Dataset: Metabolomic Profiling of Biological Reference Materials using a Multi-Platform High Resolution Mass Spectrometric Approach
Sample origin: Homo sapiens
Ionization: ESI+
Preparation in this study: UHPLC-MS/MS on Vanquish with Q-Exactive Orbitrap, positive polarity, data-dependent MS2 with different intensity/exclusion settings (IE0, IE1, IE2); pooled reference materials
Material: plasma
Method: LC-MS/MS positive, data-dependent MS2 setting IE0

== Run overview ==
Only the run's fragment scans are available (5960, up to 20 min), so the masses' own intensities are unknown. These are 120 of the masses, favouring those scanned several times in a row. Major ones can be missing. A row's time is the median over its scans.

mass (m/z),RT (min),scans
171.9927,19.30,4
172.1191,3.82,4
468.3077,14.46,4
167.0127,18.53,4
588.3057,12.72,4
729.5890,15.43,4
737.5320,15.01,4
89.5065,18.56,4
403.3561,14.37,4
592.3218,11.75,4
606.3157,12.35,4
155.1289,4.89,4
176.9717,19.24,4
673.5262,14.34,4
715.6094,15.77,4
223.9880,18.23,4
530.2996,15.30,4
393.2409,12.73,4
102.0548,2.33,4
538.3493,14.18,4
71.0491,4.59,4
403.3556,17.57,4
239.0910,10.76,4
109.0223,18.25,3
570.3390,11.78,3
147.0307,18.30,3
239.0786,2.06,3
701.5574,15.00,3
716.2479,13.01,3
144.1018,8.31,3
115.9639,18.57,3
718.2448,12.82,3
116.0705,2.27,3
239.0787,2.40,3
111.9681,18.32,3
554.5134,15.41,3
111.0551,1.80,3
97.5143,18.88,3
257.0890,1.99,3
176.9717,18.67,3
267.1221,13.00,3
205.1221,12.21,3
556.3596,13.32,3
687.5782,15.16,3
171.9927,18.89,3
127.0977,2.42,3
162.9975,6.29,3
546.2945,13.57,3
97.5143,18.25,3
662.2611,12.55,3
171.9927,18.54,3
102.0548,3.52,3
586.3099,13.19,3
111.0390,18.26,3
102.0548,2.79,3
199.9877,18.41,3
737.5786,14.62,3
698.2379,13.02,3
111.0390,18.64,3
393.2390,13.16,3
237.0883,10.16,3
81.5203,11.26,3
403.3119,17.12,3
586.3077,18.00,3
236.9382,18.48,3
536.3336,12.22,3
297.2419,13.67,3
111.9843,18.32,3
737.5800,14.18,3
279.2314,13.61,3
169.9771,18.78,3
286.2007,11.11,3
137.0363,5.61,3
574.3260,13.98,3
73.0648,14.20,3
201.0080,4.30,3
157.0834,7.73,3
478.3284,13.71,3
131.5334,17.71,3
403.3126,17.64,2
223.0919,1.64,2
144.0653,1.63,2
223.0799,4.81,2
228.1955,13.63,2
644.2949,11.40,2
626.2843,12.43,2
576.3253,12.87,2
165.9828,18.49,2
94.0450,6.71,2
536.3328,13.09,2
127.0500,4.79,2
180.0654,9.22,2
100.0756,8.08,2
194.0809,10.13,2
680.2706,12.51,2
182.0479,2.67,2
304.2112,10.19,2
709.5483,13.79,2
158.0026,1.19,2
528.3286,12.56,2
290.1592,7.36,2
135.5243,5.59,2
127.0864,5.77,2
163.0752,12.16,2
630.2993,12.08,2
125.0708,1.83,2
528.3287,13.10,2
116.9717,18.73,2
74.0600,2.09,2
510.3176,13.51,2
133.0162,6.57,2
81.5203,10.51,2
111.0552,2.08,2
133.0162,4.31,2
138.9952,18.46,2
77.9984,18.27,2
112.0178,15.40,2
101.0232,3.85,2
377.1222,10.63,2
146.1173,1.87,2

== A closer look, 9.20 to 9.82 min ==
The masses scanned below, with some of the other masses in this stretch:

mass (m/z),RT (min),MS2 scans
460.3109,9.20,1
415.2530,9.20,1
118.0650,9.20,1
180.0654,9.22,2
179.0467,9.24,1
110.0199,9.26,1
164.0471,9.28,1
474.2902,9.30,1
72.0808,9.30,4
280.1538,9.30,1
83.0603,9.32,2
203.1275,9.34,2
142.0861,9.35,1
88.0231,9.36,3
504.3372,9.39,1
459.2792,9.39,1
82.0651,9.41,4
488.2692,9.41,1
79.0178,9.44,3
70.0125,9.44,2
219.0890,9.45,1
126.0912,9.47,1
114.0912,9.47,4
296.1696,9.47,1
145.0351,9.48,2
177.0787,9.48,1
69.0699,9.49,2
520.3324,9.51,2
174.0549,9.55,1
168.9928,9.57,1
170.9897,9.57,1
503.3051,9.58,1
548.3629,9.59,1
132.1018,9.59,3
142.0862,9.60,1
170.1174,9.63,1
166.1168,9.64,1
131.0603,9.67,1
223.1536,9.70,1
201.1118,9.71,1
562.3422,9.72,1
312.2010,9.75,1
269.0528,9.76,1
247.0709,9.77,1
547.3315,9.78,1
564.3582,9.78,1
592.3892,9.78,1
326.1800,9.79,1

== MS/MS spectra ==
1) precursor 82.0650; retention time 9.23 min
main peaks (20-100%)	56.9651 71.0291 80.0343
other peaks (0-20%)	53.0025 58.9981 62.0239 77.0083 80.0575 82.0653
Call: The ion is C5H8N+. Another ion of the same compound would help confirm this. Much of the strong signal is not assigned to this ion.

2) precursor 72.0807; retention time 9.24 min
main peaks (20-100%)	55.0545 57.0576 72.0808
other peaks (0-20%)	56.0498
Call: Ion C4H10N+, likely [M+H]+ of C4H9N; structure open.
Peaks:
  72.0808: C4H10N+ (precursor)
  55.0545: C4H7+ (NH3 lost)
Structure candidates, most likely first:
  Pyrrolidine, C1CCNC1 as [M+H]+: 0.38
  1-amino-2-methylpropan-2-ol, CC(C)(O)CN as [M+H-H2O]+: 0.05
  not listed: 0.57

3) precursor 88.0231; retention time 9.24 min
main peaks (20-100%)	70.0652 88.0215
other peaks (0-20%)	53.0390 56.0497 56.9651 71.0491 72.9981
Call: No confident match or formula.

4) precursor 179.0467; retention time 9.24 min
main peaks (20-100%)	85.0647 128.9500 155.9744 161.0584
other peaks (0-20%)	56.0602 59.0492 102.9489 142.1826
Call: Tentative composition C8H12KO2+. Another ion of the same compound would help confirm this.

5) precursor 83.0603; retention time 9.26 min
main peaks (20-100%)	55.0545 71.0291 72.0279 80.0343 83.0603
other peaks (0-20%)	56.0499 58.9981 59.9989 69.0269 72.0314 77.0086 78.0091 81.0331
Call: Ion C4H7N2+, likely [M+H]+ of C4H6N2; structure open. Much of the strong signal is not assigned to this ion.

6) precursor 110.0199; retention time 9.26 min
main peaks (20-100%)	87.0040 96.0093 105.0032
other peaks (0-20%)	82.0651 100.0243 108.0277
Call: Likely inorganic or metal-containing ion.

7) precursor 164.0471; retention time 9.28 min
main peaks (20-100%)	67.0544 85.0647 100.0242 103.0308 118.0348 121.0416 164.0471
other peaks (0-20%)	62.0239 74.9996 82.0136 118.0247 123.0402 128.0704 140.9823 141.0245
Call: Tentative composition C6H11ClNO2+.
Peaks:
  164.0471: C6H11ClNO2+ (precursor)
  128.0704: C6H10NO2+ (HCl lost)
  121.0416: C5H10ClO+ (HNCO lost)
  103.0308: C5H8Cl+ (CH3NO2 lost)
  85.0647: C5H9O+ (CH2ClNO lost)
  74.9996: C3H4Cl+ (C3H7NO2 lost)
  67.0544: C5H7+ (CH4ClNO2 lost)
  62.0239: CH4NO2+ (C5H7Cl lost)

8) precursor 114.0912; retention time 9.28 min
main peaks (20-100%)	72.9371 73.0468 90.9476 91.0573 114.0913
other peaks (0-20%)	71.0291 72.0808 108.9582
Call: The ion is C6H12NO+. A better scan would help confirm this. Much of the strong signal is not assigned to this ion.

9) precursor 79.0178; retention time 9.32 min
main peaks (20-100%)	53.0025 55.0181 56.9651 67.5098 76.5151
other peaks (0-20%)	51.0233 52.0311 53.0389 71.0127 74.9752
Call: The ion is C5H3O+. May be an in-source fragment.

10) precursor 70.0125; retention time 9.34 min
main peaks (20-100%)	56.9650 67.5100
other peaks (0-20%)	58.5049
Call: Likely inorganic or metal-containing ion. A better scan would help confirm this.

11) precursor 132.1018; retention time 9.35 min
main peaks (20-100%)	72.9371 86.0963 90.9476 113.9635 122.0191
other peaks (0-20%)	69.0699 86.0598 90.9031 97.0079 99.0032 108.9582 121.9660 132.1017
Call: [M+H]+ of C6H13NO2; a weak lead is Leucine, CC(C)CC(N)C(=O)O or something close to it. Much of the strong signal is not assigned to this ion.

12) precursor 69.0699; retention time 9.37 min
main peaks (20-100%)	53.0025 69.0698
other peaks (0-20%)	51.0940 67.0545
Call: Tentative composition C5H9+. A better scan would help confirm this.

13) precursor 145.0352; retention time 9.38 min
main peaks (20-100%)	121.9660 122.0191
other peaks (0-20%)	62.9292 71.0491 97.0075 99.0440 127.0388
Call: Small ions: 99.0440 C5H7O2+.

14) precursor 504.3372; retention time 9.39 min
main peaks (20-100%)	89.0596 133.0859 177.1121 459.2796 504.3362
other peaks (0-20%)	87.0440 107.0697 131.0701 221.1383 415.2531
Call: [M+NH4]+ of C22H46O11; best candidate, uncertain: CCOCCOCCOCCOCCOCCOCCOCCOCCOCCOCCO.
Peaks:
  504.3362: C22H50NO11+ (precursor)
  459.2796: C20H43O11+ (C2H7N lost)
  221.1383: C10H21O5+
  177.1121: C8H17O4+
  133.0859: C6H13O3+
  89.0596: C4H9O2+
  87.0440: C4H7O2+
Structure candidates for C22H46O11 [M+NH4]+, most likely first:
  CCOCCOCCOCCOCCOCCOCCOCCOCCOCCOCCO: 0.64
  OCCOCCOCCOCCOCCCCOCCOCCOCCOCCOCCO: 0.03
  not listed: 0.33

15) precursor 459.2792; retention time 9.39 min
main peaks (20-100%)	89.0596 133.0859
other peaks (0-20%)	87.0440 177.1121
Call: The ion is C20H43O11+.
Peaks:
  177.1121: C8H17O4+
  133.0859: C6H13O3+
  89.0596: C4H9O2+
  87.0440: C4H7O2+

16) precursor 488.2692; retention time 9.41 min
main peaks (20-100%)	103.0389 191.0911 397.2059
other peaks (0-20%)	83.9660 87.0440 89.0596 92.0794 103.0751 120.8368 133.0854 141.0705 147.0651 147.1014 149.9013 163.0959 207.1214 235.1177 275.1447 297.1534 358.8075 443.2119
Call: Ion C20H42NO12+, likely [M+NH4]+ of C20H38O12; structure open.
Peaks:
  443.2119: C18H35O12+ (C2H7N lost)
  397.2059: C17H33O10+ (C3H9NO2 lost)
  297.1534: C12H25O8+ (C8H17NO4 lost)
  235.1177: C10H19O6+
  191.0911: C8H15O5+
  163.0959: C7H15O4+
  147.1014: C7H15O3+
  147.0651: C6H11O4+
  141.0705: C11H9+
  133.0854: C6H13O3+
  103.0751: C5H11O2+
  103.0389: C4H7O3+
  89.0596: C4H9O2+
  87.0440: C4H7O2+
Structure candidates for C20H38O12 [M+NH4]+, most likely first:
  CCOC(=O)COCCOCCOCCOCCOCCOCCOCCOCC(=O)O (in silico): 0.15
  COC(=O)CCOCCOCCOCCOCCOCCOCCOCCOCC(=O)O: 0.13
  COC(=O)COCCOCCOCCOCCOCCOCCOCCOCC(=O)OC: 0.04
  CC(=O)OCCOCCOCCOCCOCCOCCOCCOCCOCC(=O)O: 0.03
  not listed: 0.65

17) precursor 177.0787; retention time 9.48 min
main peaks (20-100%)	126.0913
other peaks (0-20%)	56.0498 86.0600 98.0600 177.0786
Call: The ion is C7H14ClN2O+. May be an in-source fragment.
Peaks:
  177.0786: C7H14ClN2O+ (precursor)
  126.0913: C7H12NO+ (H2ClN lost)
  98.0600: C5H8NO+ (C2H6ClN lost)
  86.0600: C4H8NO+ (C3H6ClN lost)
  56.0498: C3H6N+ (C4H8ClNO lost)

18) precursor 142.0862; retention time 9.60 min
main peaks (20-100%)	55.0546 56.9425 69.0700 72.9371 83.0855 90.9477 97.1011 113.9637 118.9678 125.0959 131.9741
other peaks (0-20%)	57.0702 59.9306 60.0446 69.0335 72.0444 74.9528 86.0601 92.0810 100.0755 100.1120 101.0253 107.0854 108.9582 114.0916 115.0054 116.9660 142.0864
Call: Tentative composition C7H12NO2+. A better scan would help confirm this. Much of the strong signal is not assigned to this ion.

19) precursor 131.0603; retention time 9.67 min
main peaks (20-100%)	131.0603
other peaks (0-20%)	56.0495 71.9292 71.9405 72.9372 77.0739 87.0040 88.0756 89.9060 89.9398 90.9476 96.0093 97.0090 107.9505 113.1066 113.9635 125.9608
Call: No annotation.

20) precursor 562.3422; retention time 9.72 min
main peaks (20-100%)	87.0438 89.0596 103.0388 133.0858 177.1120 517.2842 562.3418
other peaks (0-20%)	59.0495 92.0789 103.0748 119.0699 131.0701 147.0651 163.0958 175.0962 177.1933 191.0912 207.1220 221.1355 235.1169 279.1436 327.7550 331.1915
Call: Ion C24H52NO13+, likely [M+NH4]+ of C24H48O13; structure open.
Peaks:
  562.3418: C24H52NO13+ (precursor)
  517.2842: C22H45O13+ (C2H7N lost)
  279.1436: C12H23O7+
  235.1169: C10H19O6+
  207.1220: C9H19O5+
  191.0912: C8H15O5+
  177.1120: C8H17O4+
  175.0962: C8H15O4+
  163.0958: C7H15O4+
  147.0651: C6H11O4+
  133.0858: C6H13O3+
  131.0701: C6H11O3+
  103.0388: C4H7O3+
  89.0596: C4H9O2+
  87.0438: C4H7O2+
Structure candidates for C24H48O13 [M+NH4]+, most likely first:
  CCOC(=O)COCCOCCOCCOCCOCCOCCOCCOCCOCCOCCO (in silico): 0.19
  COC(=O)CCOCCOCCOCCOCCOCCOCCOCCOCCOCCOCCO: 0.03
  not listed: 0.78

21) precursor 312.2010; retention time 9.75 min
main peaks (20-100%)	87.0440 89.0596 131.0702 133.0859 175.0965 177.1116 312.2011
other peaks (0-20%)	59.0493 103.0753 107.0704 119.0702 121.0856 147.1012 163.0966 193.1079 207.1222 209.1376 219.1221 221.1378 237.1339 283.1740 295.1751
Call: Ion C13H30NO7+, likely [M+NH4]+ of C13H26O7; structure open.
Peaks:
  312.2011: C13H30NO7+ (precursor)
  295.1751: C13H27O7+ (NH3 lost)
  283.1740: C12H27O7+ (CH3N lost)
  221.1378: C10H21O5+ (C3H9NO2 lost)
  219.1221: C10H19O5+
  209.1376: C9H21O5+ (C4H9NO2 lost)
  207.1222: C9H19O5+ (C4H11NO2 lost)
  177.1116: C8H17O4+ (C5H13NO3 lost)
  163.0966: C7H15O4+ (C6H15NO3 lost)
  147.1012: C7H15O3+ (C6H15NO4 lost)
  133.0859: C6H13O3+ (C7H17NO4 lost)
  131.0702: C6H11O3+
  121.0856: C5H13O3+ (C8H17NO4 lost)
  119.0702: C5H11O3+ (C8H19NO4 lost)
  107.0704: C4H11O3+
  103.0753: C5H11O2+
  89.0596: C4H9O2+
  87.0440: C4H7O2+
  59.0493: C3H7O+
Structure candidates for C13H26O7 [M+NH4]+, most likely first:
  COCCOCCOCCOCCOCCC(=O)OC: 0.29
  OCCOCCOCCOCCOCCOCC1CO1: 0.04
  COCCOCCOCCOCCOCCOCC=O: 0.04
  not listed: 0.63

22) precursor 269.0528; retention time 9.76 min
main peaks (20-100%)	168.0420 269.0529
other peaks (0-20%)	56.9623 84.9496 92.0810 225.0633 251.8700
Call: Ion C12H10N2NaO4+, likely [M+Na]+ of C12H10N2O4; structure open.
Peaks:
  269.0529: C12H10N2NaO4+ (precursor)
  225.0633: C11H10N2NaO2+ (CO2 lost)
  168.0420: C9H7NNaO+ (C3H3NO3 lost)

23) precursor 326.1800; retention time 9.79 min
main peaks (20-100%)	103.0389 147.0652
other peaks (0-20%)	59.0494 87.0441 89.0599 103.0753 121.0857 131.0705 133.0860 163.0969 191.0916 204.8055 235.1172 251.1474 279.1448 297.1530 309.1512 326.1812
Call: Formula C13H24O8 ([M+NH4]+), rings plus double bonds: 2. No structure assigned.
Peaks:
  326.1812: C13H28NO8+ (precursor)
  235.1172: C10H19O6+ (C3H9NO2 lost)
  191.0916: C8H15O5+ (C5H13NO3 lost)
  163.0969: C7H15O4+ (C6H13NO4 lost)
  147.0652: C6H11O4+ (C7H17NO4 lost)
  133.0860: C6H13O3+ (C7H15NO5 lost)
  131.0705: C6H11O3+ (C7H17NO5 lost)
  121.0857: C5H13O3+
  103.0753: C5H11O2+
  103.0389: C4H7O3+
  89.0599: C4H9O2+
  87.0441: C4H7O2+
  59.0494: C3H7O+

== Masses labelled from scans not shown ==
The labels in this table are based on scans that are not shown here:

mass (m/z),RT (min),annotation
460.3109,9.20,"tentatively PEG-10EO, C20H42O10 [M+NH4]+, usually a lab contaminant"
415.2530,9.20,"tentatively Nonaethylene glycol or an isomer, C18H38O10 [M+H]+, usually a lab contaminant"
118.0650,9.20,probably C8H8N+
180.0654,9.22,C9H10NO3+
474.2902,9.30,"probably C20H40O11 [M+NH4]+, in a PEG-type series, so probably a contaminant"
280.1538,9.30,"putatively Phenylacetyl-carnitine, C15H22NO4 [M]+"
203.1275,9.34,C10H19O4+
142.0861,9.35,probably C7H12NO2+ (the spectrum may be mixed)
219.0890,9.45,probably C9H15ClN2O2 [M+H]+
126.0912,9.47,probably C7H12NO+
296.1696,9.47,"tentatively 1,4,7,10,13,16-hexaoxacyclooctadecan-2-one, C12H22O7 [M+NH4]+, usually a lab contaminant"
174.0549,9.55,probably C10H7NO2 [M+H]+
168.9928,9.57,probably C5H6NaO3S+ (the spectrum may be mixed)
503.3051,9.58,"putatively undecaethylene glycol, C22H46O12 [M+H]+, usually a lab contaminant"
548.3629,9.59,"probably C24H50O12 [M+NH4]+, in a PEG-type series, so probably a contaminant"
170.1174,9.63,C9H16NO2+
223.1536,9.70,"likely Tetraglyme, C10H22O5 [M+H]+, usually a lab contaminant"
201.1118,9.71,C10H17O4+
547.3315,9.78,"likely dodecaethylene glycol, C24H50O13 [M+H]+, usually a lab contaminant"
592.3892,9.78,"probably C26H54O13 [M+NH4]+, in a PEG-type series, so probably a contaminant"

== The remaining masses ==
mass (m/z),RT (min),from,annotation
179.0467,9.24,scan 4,tentatively C8H12KO2+
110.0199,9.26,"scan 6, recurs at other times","probably an inorganic or metal-containing ion (perhaps background, or a peak's tail)"
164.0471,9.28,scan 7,tentatively C6H11ClNO2+
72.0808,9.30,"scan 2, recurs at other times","probably C4H9N [M+H]+ (perhaps background, or a peak's tail)"
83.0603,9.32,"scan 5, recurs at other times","probably C4H6N2 [M+H]+ (the spectrum may be mixed) (perhaps background, or a peak's tail)"
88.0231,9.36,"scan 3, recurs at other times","unknown (perhaps background, or a peak's tail)"
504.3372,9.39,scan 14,"tentatively CCOCCOCCOCCOCCOCCOCCOCCOCCOCCOCCO, C22H46O11 [M+NH4]+, usually a lab contaminant"
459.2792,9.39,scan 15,"C20H43O11+, in a PEG-type series, so probably a contaminant"
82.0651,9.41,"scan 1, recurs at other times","probably C5H8N+ (the spectrum may be mixed) (perhaps background, or a peak's tail)"
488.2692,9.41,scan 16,probably C20H38O12 [M+NH4]+
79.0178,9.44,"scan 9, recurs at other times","probably C5H3O+ (perhaps background, or a peak's tail)"
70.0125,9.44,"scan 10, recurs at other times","probably an inorganic or metal-containing ion (perhaps background, or a peak's tail)"
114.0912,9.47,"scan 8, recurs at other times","probably C6H12NO+ (the spectrum may be mixed) (perhaps background, or a peak's tail)"
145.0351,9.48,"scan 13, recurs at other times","unknown (perhaps background, or a peak's tail)"
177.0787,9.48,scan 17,probably C7H14ClN2O+
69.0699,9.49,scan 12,tentatively C5H9+
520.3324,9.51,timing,"probably [M+NH4]+ of the molecule that gives 503.3051 (putatively undecaethylene glycol), usually a lab contaminant"
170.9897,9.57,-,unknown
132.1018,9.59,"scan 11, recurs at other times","tentatively Leucine or an isomer, C6H13NO2 [M+H]+ (the spectrum may be mixed) (perhaps background, or a peak's tail)"
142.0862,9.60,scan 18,tentatively C7H12NO2+ (the spectrum may be mixed)
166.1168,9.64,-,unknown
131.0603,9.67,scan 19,unknown
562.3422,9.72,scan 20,probably C24H48O13 [M+NH4]+
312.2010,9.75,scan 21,probably C13H26O7 [M+NH4]+
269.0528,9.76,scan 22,probably C12H10N2O4 [M+Na]+
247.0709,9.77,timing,probably [M+H]+ of the molecule that gives 269.0528 (C12H10N2O4)
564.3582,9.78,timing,"probably [M+NH4]+ of the molecule that gives 547.3315 (likely dodecaethylene glycol), usually a lab contaminant"
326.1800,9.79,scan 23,probably C13H24O8 [M+NH4]+

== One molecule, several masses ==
- At 9.58 min, 2 masses probably come from one molecule, putatively undecaethylene glycol (C22H46O12), usually a lab contaminant: 503.3051 [M+H]+ and 520.3324 [M+NH4]+.
- At 9.76 min, 2 masses probably come from one molecule, C12H10N2O4: 269.0528 [M+Na]+ and 247.0709 [M+H]+.
- At 9.78 min, 2 masses probably come from one molecule, likely dodecaethylene glycol (C24H50O13), usually a lab contaminant: 547.3315 [M+H]+ and 564.3582 [M+NH4]+.